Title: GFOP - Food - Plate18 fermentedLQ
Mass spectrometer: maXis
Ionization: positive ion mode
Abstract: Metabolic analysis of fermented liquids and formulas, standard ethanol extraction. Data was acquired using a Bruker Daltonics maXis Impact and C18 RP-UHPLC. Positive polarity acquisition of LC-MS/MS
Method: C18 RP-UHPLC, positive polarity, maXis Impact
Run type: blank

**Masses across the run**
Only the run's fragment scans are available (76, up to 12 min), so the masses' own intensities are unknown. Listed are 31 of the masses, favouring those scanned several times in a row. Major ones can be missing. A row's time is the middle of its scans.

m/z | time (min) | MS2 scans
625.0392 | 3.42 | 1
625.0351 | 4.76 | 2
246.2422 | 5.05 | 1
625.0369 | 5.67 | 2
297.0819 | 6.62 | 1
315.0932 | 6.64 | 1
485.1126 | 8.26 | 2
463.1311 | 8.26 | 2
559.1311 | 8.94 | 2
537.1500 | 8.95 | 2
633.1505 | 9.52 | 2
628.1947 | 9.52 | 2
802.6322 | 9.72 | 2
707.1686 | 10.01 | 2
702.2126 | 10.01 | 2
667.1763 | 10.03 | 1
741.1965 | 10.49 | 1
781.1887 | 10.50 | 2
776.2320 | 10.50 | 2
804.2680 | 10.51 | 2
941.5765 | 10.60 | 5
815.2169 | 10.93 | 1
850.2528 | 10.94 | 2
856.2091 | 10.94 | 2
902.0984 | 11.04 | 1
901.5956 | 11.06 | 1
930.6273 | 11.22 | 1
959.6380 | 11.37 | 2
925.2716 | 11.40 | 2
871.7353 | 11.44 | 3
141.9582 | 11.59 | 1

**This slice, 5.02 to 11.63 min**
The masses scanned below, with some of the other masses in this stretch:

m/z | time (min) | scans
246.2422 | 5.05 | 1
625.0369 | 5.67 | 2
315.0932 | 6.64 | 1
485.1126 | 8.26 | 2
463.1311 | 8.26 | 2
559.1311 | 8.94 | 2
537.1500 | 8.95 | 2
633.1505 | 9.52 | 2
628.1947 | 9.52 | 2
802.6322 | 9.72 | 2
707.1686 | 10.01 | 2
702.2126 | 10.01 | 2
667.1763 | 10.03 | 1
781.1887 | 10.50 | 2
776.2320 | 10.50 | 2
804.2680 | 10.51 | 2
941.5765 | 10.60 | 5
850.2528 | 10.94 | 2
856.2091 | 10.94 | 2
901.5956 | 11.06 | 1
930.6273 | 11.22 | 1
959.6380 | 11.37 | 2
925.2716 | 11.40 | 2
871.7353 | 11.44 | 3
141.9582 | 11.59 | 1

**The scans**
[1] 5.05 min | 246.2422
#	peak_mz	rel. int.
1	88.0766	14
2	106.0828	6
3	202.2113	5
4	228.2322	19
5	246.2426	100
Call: Ion formula C14H32NO2+; adduct and structure open. Estimated probability 1.00.
Fragment ions: 228.2322 = C14H30NO+ (H2O lost); 246.2426 = C14H32NO2+ (precursor)

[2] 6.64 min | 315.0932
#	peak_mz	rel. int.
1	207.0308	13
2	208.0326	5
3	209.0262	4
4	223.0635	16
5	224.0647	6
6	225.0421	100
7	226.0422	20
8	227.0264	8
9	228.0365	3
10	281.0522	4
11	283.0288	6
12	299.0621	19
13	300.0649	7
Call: Reads as siloxane background ion. Estimated probability 0.95.

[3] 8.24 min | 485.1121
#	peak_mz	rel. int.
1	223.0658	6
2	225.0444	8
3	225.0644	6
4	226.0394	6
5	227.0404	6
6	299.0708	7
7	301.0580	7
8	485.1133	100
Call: Ion formula C23H21F3N2NaO3S+; adduct and structure open. This ion alone may not settle the call. Estimated probability 0.90.

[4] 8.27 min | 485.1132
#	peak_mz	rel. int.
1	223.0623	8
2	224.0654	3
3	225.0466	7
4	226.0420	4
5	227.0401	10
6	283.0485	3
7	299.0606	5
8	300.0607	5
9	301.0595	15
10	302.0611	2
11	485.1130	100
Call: Ion formula C23H21F3N2NaO3S+; adduct and structure open. This ion alone may not settle the call. Estimated probability 0.90.

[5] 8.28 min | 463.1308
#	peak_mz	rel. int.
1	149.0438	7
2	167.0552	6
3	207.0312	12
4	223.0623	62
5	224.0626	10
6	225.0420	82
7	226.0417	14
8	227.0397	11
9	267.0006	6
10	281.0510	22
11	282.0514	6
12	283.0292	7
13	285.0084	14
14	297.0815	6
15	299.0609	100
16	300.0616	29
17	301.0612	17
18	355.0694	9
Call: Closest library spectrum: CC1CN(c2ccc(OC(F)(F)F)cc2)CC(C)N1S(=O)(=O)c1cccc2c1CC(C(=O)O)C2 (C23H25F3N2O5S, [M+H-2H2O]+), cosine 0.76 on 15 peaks; too weak to name it. Formula: undetermined.

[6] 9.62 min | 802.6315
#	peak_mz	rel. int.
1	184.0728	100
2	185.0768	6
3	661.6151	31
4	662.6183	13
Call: Ion formula C45H89NO8P+; adduct and structure open. Estimated probability 0.99. Class: Glycerophospholipids.
Fragment ions: 184.0728 = C5H15NO4P+; 661.6151 = C43H81O4+ (C2H8NO4P lost)

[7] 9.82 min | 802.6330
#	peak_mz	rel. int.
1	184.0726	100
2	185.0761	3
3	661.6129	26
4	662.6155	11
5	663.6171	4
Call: Ion formula C45H89NO8P+; adduct and structure open. Estimated probability 0.99.
Fragment ions: 184.0726 = C5H15NO4P+; 661.6129 = C43H81O4+ (C2H8NO4P lost)

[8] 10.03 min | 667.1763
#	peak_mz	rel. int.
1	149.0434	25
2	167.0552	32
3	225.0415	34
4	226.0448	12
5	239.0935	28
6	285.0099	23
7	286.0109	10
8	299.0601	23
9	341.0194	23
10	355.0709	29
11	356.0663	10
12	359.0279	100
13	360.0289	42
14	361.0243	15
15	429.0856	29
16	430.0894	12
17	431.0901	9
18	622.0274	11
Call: Reads as siloxane background ion. Estimated probability 0.95.

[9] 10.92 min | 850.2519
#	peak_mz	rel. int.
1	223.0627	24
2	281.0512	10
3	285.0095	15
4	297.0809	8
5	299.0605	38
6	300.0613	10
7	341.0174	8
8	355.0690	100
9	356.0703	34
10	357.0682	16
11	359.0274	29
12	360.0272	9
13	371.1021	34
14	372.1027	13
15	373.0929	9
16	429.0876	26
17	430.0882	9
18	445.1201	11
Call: Reads as siloxane background ion. Estimated probability 0.95.

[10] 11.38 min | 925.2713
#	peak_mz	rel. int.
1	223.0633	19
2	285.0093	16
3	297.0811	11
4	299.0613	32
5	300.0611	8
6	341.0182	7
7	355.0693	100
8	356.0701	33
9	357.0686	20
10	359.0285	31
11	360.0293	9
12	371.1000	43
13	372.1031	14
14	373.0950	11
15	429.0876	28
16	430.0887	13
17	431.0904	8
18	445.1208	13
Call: Reads as siloxane background ion. Estimated probability 0.95.

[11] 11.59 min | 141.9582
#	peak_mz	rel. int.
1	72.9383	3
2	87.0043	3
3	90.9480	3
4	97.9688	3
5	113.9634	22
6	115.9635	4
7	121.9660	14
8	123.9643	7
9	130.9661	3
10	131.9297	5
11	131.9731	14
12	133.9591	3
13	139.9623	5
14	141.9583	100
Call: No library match. Formula: undetermined. Mass differences fit CO to 113.9634, CO2 to 97.9688.

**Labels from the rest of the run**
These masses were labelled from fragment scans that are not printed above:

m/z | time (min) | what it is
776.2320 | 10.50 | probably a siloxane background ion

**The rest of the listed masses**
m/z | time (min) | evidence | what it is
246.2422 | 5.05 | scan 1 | C14H32NO2+
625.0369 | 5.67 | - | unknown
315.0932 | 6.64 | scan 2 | probably a siloxane background ion
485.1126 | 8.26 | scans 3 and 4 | probably C23H21F3N2NaO3S+
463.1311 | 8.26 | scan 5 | unknown
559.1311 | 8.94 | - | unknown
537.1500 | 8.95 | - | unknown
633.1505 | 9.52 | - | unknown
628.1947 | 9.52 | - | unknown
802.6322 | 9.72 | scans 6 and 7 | C45H89NO8P+
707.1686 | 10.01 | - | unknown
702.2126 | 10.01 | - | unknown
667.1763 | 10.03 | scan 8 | probably a siloxane background ion
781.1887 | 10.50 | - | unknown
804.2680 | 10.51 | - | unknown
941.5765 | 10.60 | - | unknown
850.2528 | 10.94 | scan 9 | probably a siloxane background ion
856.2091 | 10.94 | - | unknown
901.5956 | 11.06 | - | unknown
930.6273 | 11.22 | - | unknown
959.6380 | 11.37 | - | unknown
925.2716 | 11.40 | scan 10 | probably a siloxane background ion
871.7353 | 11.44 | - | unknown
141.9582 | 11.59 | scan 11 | unknown